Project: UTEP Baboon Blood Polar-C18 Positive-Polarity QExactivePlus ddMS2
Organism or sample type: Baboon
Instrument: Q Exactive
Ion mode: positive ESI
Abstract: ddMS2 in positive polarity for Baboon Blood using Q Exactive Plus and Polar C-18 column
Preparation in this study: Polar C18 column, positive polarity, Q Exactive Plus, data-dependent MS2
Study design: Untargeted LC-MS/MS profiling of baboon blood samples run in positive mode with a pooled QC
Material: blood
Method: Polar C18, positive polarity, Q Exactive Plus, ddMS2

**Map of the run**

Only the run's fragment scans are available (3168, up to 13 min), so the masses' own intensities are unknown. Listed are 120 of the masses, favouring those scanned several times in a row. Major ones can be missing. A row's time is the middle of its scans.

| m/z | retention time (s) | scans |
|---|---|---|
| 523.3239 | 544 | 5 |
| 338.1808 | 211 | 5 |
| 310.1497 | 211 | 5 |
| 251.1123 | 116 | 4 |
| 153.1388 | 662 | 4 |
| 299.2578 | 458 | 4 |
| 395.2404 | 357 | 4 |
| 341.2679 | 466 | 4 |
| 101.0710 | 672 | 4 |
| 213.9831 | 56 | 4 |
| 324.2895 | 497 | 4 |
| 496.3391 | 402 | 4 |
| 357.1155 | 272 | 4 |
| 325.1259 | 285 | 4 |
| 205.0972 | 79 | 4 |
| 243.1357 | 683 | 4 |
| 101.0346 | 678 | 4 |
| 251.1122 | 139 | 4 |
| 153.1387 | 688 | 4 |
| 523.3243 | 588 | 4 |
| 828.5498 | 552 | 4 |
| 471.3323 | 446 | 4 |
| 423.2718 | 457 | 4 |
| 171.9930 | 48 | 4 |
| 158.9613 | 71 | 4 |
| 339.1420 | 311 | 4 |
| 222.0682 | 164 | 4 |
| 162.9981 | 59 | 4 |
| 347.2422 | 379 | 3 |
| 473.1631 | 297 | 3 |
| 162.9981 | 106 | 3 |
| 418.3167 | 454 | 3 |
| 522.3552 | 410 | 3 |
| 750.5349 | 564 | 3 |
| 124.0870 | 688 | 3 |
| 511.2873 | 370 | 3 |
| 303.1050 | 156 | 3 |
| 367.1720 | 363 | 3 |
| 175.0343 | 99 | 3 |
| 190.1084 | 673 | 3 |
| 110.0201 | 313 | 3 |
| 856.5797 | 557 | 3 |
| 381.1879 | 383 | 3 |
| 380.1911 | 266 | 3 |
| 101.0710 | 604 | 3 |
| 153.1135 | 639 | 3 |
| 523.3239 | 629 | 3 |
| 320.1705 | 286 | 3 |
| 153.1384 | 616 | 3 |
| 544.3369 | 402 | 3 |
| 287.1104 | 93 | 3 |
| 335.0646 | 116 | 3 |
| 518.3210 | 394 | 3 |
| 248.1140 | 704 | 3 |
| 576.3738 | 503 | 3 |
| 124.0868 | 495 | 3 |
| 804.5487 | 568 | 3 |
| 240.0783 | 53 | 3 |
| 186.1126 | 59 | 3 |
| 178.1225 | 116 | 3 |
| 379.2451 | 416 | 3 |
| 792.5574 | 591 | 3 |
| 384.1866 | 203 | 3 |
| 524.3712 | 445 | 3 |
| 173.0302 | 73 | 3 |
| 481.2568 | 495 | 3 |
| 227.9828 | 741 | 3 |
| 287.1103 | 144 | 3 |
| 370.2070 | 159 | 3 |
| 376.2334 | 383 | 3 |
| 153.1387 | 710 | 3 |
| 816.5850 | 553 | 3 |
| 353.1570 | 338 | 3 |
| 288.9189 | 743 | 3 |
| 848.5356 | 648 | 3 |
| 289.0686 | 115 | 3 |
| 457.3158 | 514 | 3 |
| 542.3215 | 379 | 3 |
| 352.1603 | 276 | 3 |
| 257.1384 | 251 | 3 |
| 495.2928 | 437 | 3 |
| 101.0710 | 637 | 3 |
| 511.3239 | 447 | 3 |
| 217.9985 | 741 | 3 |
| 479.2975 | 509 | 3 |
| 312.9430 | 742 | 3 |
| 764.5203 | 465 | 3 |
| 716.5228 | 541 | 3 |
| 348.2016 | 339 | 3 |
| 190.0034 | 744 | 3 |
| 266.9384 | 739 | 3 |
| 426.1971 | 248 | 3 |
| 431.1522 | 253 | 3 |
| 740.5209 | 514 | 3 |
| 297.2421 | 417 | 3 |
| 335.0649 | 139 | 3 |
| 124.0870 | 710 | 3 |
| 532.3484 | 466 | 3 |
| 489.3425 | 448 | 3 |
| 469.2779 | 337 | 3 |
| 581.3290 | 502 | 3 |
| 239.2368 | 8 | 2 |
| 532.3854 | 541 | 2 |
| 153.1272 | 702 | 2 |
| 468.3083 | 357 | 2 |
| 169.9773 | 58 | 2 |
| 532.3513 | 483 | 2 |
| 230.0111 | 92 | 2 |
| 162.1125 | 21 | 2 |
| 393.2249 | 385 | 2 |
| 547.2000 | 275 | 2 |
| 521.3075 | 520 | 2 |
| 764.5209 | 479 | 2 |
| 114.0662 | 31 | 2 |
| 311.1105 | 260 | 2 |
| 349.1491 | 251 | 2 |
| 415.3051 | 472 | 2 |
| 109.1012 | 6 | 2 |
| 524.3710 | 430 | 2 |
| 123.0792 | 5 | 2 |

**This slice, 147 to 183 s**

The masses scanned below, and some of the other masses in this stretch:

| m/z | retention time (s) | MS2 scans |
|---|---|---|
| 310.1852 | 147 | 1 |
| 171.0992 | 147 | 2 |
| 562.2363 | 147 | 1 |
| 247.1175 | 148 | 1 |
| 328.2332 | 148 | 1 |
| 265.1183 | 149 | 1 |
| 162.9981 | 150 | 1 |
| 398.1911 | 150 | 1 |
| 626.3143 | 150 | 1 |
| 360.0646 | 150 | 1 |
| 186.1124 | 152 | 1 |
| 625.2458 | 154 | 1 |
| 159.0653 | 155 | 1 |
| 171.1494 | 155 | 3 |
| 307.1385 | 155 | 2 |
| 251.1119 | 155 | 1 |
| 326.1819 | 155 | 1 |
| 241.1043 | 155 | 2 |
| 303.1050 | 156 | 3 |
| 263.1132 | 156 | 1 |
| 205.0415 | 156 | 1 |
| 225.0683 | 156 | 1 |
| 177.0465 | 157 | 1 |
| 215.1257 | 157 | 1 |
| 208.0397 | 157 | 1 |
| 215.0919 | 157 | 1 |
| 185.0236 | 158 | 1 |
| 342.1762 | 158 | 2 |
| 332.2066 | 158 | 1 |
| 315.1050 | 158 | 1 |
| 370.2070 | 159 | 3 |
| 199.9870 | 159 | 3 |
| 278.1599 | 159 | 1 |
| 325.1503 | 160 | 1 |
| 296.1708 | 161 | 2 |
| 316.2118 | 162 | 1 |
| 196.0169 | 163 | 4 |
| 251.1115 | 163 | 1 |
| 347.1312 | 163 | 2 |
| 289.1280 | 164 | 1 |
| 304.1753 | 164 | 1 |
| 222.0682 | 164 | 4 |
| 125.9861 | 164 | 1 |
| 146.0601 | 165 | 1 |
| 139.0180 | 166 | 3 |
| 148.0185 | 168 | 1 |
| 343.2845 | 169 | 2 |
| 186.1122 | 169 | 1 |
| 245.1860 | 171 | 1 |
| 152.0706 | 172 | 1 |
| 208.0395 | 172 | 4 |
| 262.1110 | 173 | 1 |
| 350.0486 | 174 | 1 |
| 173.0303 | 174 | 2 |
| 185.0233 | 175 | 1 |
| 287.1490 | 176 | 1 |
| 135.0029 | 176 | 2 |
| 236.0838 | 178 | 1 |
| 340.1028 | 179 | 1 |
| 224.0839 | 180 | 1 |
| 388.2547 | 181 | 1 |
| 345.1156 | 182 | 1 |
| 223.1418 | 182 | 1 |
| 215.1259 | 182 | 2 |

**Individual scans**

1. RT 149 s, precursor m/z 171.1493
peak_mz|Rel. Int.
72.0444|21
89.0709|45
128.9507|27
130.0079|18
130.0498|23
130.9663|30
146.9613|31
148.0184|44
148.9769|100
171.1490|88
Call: Best ion formula, uncertain: C9H19N2O+. Some main peaks are unassigned, so the spectrum may be mixed.

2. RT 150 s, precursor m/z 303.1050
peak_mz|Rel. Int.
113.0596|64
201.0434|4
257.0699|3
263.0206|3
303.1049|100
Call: Formula candidates: C11H20NaO8+, score 0.14. Small ions: 113.0596 C6H9O2+.

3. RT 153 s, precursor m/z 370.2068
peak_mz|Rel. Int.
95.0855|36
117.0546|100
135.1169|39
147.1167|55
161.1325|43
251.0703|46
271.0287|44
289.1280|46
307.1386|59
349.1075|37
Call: Best ion formula, uncertain: C15H32NO9+. This spectrum alone may not be enough to confirm it. Estimated probability 0.63.
Peak assignments: m/z 95.0855 C7H11+ | m/z 117.0546 C5H9O3+ | m/z 135.1169 C10H15+ | m/z 147.1167 C11H15+ | m/z 161.1325 C12H17+ | m/z 289.1280 C13H21O7+ | m/z 307.1386 C13H23O8+

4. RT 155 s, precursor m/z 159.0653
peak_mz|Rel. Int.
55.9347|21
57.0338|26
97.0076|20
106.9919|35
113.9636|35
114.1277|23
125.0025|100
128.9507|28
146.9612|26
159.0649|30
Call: Best ion formula, uncertain: C7H11O4+. This scan alone may not settle the call. Some main peaks are unassigned, so the spectrum may be mixed.

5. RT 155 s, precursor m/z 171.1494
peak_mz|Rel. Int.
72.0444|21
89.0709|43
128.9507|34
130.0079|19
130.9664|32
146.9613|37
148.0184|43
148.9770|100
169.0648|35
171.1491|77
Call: Best ion formula, uncertain: C9H19N2O+.

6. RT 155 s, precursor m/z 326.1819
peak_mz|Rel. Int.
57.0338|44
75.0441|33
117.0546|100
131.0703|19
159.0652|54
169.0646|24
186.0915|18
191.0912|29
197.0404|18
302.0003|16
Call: Formula candidates: C13H28NO8+, score 0.13. Small ions: 131.0703 C6H11O3+, 117.0546 C5H9O3+, 75.0441 C3H7O2+, 57.0338 C3H5O+.

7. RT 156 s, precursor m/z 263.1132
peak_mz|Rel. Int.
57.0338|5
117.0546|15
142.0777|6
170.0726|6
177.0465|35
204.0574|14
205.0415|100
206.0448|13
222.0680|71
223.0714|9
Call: Mass differences fit C6H10O4 to 117.0546. Small ions: 117.0546 C5H9O3+.

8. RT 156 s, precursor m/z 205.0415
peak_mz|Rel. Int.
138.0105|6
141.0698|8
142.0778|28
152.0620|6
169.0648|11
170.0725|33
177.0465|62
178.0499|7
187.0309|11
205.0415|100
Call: The ion is C12H10ClO+. Estimated probability 0.99.
Peak assignments: m/z 141.0698 C11H9+ (CHClO lost) | m/z 142.0778 C11H10+• | m/z 169.0648 C12H9O+ (HCl lost) | m/z 170.0725 C12H10O+• | m/z 177.0465 C11H10Cl+ (CO lost) | m/z 187.0309 C12H8Cl+ (H2O lost) | m/z 205.0415 precursor

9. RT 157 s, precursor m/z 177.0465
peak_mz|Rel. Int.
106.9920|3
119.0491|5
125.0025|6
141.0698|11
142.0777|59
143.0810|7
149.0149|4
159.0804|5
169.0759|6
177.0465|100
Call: The ion is C11H10Cl+. May be an in-source fragment. Estimated probability 0.97.
Peak assignments: m/z 141.0698 C11H9+ (HCl lost) | m/z 142.0777 C11H10+• | m/z 149.0149 C9H6Cl+ (C2H4 lost) | m/z 177.0465 precursor

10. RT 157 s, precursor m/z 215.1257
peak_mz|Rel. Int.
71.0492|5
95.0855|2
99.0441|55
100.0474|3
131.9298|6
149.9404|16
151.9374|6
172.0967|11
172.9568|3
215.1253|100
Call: Small ions: 172.0967 C8H14NO3+.

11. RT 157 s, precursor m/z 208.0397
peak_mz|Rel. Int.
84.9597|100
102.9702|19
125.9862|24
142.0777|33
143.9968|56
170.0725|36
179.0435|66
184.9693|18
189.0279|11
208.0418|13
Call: Reads as inorganic or metal-containing ion. This scan alone may not settle the call. Estimated probability 0.78.

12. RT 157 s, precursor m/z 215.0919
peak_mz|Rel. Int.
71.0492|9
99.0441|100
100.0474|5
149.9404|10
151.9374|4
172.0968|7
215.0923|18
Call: Formula candidates: C10H15O5+, score 0.19. Small ions: 99.0441 C5H7O2+, 71.0492 C4H7O+.

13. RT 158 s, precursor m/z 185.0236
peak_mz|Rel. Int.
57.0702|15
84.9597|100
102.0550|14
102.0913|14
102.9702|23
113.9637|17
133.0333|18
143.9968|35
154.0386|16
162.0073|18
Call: No annotation.

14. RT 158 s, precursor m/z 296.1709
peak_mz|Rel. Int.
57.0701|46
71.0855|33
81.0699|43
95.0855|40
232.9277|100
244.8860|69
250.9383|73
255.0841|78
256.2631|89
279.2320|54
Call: Small ions: 95.0855 C7H11+, 81.0699 C6H9+, 71.0855 C5H11+, 57.0701 C4H9+.

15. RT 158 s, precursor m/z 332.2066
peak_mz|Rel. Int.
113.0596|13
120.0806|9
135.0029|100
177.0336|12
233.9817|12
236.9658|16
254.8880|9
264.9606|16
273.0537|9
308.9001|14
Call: Small ions: 120.0806 C8H10N+, 113.0596 C6H9O2+.

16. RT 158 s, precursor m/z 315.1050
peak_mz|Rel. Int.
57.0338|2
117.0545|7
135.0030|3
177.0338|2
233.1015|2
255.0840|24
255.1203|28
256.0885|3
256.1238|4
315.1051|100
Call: C12H20NaO8+; most likely C12H20O8 as [M+Na]+. No structure assigned. This scan alone may not settle the call. Estimated probability 0.92.
Peak assignments: m/z 57.0338 C3H5O+ | m/z 117.0545 C5H9O3+ (C7H11NaO5 lost) | m/z 233.1015 C10H17O6+ (C2H3NaO2 lost) | m/z 255.0840 C10H16NaO6+ (C2H4O2 lost) | m/z 315.1051 precursor

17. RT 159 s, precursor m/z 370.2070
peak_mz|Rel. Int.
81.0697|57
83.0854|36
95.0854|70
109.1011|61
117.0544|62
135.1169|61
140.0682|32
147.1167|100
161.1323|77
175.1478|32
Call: Best ion formula, uncertain: C15H32NO9+. This spectrum alone may not be enough to confirm it. Estimated probability 0.51.
Peak assignments: m/z 81.0697 C6H9+ | m/z 83.0854 C6H11+ | m/z 95.0854 C7H11+ | m/z 109.1011 C8H13+ | m/z 117.0544 C5H9O3+ | m/z 135.1169 C10H15+ | m/z 147.1167 C11H15+ | m/z 161.1323 C12H17+ | m/z 175.1478 C13H19+

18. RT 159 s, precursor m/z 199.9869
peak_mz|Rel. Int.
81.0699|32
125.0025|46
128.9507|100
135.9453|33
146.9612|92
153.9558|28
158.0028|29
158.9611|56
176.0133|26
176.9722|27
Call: Likely iron adduct ion: FeC5H8N2O3+. Estimated probability 0.95.

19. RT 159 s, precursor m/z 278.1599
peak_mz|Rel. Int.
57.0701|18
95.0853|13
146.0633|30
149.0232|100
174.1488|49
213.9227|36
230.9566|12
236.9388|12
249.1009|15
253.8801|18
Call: Best ion formula, uncertain: C12H24NO6+. Another ion of the same compound would help confirm this. Estimated probability 0.53.
Peak assignments: m/z 57.0701 C4H9+ | m/z 95.0853 C7H11+ (C5H13NO6 lost) | m/z 149.0232 C8H5O3+ | m/z 174.1488 C9H20NO2+ (C3H4O4 lost)

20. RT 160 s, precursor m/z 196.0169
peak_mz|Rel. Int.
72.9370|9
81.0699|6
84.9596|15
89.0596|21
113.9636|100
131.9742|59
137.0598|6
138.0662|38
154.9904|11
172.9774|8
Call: Likely iron adduct ion: FeC6H10N3O+. Estimated probability 0.73.

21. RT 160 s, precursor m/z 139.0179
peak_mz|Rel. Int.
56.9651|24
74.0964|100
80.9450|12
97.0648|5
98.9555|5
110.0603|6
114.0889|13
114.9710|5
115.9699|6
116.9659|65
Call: No confident match or formula.

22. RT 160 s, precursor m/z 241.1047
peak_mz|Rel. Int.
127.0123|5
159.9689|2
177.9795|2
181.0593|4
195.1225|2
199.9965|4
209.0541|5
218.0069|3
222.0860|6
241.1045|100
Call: Unassigned.

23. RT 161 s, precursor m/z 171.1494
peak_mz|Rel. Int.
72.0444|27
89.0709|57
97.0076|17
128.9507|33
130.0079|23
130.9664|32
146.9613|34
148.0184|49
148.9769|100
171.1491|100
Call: Best ion formula, uncertain: C9H19N2O+. Some main peaks are unassigned, so the spectrum may be mixed.

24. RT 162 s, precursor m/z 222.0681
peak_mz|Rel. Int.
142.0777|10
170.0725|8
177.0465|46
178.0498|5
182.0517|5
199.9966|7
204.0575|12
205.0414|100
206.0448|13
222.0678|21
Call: Likely Dehydronorketamine, NC1(c2ccccc2Cl)CCC=CC1=O (C12H12ClNO, [M+H]+). Estimated probability 0.74. Likely class: Benzene and substituted derivatives.
Peak assignments: m/z 177.0465 C11H10Cl+ (CH3NO lost) | m/z 204.0575 C12H11ClN+ (H2O lost) | m/z 205.0414 C12H10ClO+ (NH3 lost) | m/z 222.0678 precursor
Chance of each structure for C12H12ClNO [M+H]+: Dehydronorketamine, NC1(c2ccccc2Cl)CCC=CC1=O, p=0.74 | none of these, p=0.26

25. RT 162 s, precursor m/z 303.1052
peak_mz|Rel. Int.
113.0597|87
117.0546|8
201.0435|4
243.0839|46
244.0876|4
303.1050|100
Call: Formula candidates: C11H20NaO8+, score 0.21. Mass differences fit C2H4O2 to 243.0839. Small ions: 117.0546 C5H9O3+, 113.0597 C6H9O2+.

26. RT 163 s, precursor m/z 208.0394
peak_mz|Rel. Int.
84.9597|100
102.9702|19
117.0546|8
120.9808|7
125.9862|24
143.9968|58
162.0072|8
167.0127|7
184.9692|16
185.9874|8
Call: Likely calcium adduct ion: CaC7H10N3O2+. Estimated probability 0.63.

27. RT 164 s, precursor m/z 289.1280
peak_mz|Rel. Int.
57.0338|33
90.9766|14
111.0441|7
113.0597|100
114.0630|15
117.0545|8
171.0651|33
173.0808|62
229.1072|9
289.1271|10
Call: Best ion formula, uncertain: C13H21O7+. Estimated probability 0.69.
Peak assignments: m/z 57.0338 C3H5O+ | m/z 111.0441 C6H7O2+ (C7H14O5 lost) | m/z 113.0597 C6H9O2+ (C7H12O5 lost) | m/z 117.0545 C5H9O3+ (C8H12O4 lost) | m/z 171.0651 C8H11O4+ (C5H10O3 lost) | m/z 173.0808 C8H13O4+ (C5H8O3 lost) | m/z 229.1072 C11H17O5+ (C2H4O2 lost) | m/z 289.1271 precursor

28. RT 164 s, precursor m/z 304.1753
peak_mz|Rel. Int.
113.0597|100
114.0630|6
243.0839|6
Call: Likely C=C(C)C(=O)OCCOCCOCCOC(=O)C(=C)C (C14H22O6, [M+NH4]+). Estimated probability 0.71. Likely class: Carboxylic acids and derivatives. This scan alone may not settle the call.
Peak assignments: m/z 113.0597 C6H9O2+ (C8H17NO4 lost)
Chance of each structure for C14H22O6 [M+NH4]+: C=C(C)C(=O)OCCOCCOCCOC(=O)C(=C)C, p=0.71 | none of these, p=0.29

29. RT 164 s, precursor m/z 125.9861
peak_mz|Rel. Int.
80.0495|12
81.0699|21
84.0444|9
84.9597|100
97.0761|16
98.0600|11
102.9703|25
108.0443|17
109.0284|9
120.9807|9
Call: Likely calcium adduct ion: CaC3H4NO2+. Estimated probability 0.65.

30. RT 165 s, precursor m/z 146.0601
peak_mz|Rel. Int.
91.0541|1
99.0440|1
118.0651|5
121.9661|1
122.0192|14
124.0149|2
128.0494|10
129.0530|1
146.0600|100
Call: The ion is C9H8NO+.

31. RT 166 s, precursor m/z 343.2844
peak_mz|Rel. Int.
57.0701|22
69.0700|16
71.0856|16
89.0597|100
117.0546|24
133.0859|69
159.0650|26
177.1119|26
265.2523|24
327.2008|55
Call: [M+H]+ of C20H38O4; a weak lead is 9-acetyloxyoctadecanoic acid, CCCCCCCCCC(CCCCCCCC(=O)O)OC(C)=O or something close to it. Estimated probability 0.50.
Peak assignments: m/z 57.0701 C4H9+ | m/z 69.0700 C5H9+ | m/z 71.0856 C5H11+ | m/z 117.0546 C5H9O3+ | m/z 159.0650 C7H11O4+ (C13H28 lost) | m/z 265.2523 C18H33O+ (C2H6O3 lost)
Chance of each structure for C20H38O4 [M+H]+: 9-acetyloxyoctadecanoic acid, CCCCCCCCCC(CCCCCCCC(=O)O)OC(C)=O, p=0.10 | 10-acetyloxyoctadecanoic acid, CCCCCCCCC(CCCCCCCCC(=O)O)OC(C)=O, p=0.05 | 8-acetyloxyoctadecanoic acid, CCCCCCCCCCC(CCCCCCC(=O)O)OC(C)=O, p=0.04 | none of these, p=0.81

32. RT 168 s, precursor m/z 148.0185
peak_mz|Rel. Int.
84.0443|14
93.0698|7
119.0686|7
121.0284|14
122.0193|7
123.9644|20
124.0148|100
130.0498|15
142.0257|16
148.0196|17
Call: No confident match or formula.

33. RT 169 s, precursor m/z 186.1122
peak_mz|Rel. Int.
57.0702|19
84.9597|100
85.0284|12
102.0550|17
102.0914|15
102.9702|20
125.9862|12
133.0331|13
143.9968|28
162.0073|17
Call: Best ion formula, uncertain: C9H16NO3+. This spectrum alone may not be enough to confirm it. Some main peaks are unassigned, so the spectrum may be mixed.

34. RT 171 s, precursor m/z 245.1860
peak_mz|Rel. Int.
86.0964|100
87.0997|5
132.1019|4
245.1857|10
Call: C12H25N2O3+; most likely C12H24N2O3 as [M+H]+. No structure assigned. Estimated probability 0.98. Likely class: Carboxylic acids and derivatives.
Peak assignments: m/z 86.0964 C5H12N+ (C7H13NO3 lost) | m/z 132.1019 C6H14NO2+ (C6H11NO lost) | m/z 245.1857 precursor
Chance of each structure for C12H24N2O3 [M+H]+: Isoleucylisoleucine, CCC(C)C(N)C(=O)NC(C(=O)O)C(C)CC, p=0.06 | Leucylleucine, CC(C)CC(N)C(=O)NC(CC(C)C)C(=O)O, p=0.05 | H-Leu-Ile-OH, CCC(C)C(NC(=O)C(N)CC(C)C)C(=O)O, p=0.05 | H-Ile-Leu-OH, CCC(C)C(N)C(=O)NC(CC(C)C)C(=O)O, p=0.04 | none of these, p=0.80

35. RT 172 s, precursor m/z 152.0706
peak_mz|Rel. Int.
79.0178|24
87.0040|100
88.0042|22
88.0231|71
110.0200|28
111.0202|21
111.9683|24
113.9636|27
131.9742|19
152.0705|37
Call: The ion is C8H10NO2+. Some main peaks are unassigned, so the spectrum may be mixed.

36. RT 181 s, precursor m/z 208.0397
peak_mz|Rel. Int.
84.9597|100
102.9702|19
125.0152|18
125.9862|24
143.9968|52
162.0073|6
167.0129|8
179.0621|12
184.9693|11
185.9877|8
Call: Likely calcium adduct ion: CaC7H10N3O2+. Estimated probability 0.63.

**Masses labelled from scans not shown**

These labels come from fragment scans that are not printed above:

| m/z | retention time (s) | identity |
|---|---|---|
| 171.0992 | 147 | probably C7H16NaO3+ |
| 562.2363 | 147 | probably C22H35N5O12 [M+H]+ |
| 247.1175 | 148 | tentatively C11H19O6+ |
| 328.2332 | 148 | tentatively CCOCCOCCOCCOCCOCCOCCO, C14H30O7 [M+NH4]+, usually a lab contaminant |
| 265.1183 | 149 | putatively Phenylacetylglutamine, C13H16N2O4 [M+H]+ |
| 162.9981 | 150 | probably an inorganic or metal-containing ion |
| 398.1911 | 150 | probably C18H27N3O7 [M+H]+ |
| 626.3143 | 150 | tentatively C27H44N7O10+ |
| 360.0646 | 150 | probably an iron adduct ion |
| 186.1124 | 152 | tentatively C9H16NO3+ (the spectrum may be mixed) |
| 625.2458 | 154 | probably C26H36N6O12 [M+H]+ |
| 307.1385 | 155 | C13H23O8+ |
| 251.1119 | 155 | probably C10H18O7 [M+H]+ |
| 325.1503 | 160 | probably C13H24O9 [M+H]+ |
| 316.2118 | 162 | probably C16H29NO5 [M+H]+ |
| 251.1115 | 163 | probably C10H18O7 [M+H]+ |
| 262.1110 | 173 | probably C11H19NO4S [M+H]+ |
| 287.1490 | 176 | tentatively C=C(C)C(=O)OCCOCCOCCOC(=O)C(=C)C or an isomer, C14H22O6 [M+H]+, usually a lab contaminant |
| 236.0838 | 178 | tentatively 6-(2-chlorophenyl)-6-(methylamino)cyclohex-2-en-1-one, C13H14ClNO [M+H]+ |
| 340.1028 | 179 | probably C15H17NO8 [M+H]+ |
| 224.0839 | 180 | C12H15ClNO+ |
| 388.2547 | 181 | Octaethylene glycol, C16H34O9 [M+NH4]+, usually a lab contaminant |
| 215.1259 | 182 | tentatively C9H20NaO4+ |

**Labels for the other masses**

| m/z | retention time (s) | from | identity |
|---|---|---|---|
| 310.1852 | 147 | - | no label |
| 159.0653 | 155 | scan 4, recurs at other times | tentatively C7H11O4+ (the spectrum may be mixed) (perhaps background, or a peak's tail) |
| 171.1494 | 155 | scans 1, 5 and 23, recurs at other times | tentatively C9H19N2O+ (the spectrum may be mixed) (perhaps background, or a peak's tail) |
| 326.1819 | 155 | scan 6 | no label |
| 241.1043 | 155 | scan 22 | no label |
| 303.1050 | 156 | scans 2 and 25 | no label |
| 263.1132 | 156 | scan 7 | no label |
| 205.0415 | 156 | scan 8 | C12H10ClO+ |
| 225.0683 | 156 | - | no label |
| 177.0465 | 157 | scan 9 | probably C11H10Cl+ |
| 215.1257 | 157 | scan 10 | no label |
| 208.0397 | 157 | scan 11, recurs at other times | probably an inorganic or metal-containing ion (perhaps background, or a peak's tail) |
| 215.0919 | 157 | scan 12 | no label |
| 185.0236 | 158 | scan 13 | no label |
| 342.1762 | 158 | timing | probably [M+NH4]+ of the molecule that gives 325.1503 (C13H24O9) |
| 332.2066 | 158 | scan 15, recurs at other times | no label (perhaps background, or a peak's tail) |
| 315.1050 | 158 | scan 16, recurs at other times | probably C12H20O8 [M+Na]+ (perhaps background, or a peak's tail) |
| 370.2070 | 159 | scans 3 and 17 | tentatively C15H32NO9+ |
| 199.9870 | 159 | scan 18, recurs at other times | probably an iron adduct ion (perhaps background, or a peak's tail) |
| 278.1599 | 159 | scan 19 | tentatively C12H24NO6+ |
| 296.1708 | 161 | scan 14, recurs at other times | no label (perhaps background, or a peak's tail) |
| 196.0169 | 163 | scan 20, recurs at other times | probably an iron adduct ion (perhaps background, or a peak's tail) |
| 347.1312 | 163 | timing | probably [M+Na]+ of the molecule that gives 325.1503 (C13H24O9) |
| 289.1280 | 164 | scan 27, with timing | probably [M+H-2H2O]+ of the molecule that gives 325.1503 (C13H24O9) |
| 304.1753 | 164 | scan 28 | likely C=C(C)C(=O)OCCOCCOCCOC(=O)C(=C)C, C14H22O6 [M+NH4]+, usually a lab contaminant |
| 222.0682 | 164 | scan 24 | likely Dehydronorketamine, C12H12ClNO [M+H]+ |
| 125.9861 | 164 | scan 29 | probably a calcium adduct ion |
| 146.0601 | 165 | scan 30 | probably C9H8NO+ |
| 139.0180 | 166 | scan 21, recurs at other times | no label (perhaps background, or a peak's tail) |
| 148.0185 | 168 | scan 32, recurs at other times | no label (perhaps background, or a peak's tail) |
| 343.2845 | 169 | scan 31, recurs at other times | tentatively 9-acetyloxyoctadecanoic acid or an isomer, C20H38O4 [M+H]+ (perhaps background, or a peak's tail) |
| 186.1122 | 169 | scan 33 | tentatively C9H16NO3+ (the spectrum may be mixed) |
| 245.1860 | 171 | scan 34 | probably C12H24N2O3 [M+H]+ |
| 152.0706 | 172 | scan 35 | probably C8H10NO2+ (the spectrum may be mixed) |
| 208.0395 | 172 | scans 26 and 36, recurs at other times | probably a calcium adduct ion (perhaps background, or a peak's tail) |
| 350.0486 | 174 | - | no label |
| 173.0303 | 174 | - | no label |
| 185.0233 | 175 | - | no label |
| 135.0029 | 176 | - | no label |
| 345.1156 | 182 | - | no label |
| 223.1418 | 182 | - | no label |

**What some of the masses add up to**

- At 160 s, 4 masses probably come from one molecule, C13H24O9: 325.1503 [M+H]+, 347.1312 [M+Na]+, 342.1762 [M+NH4]+ and 289.1280 [M+H-2H2O]+.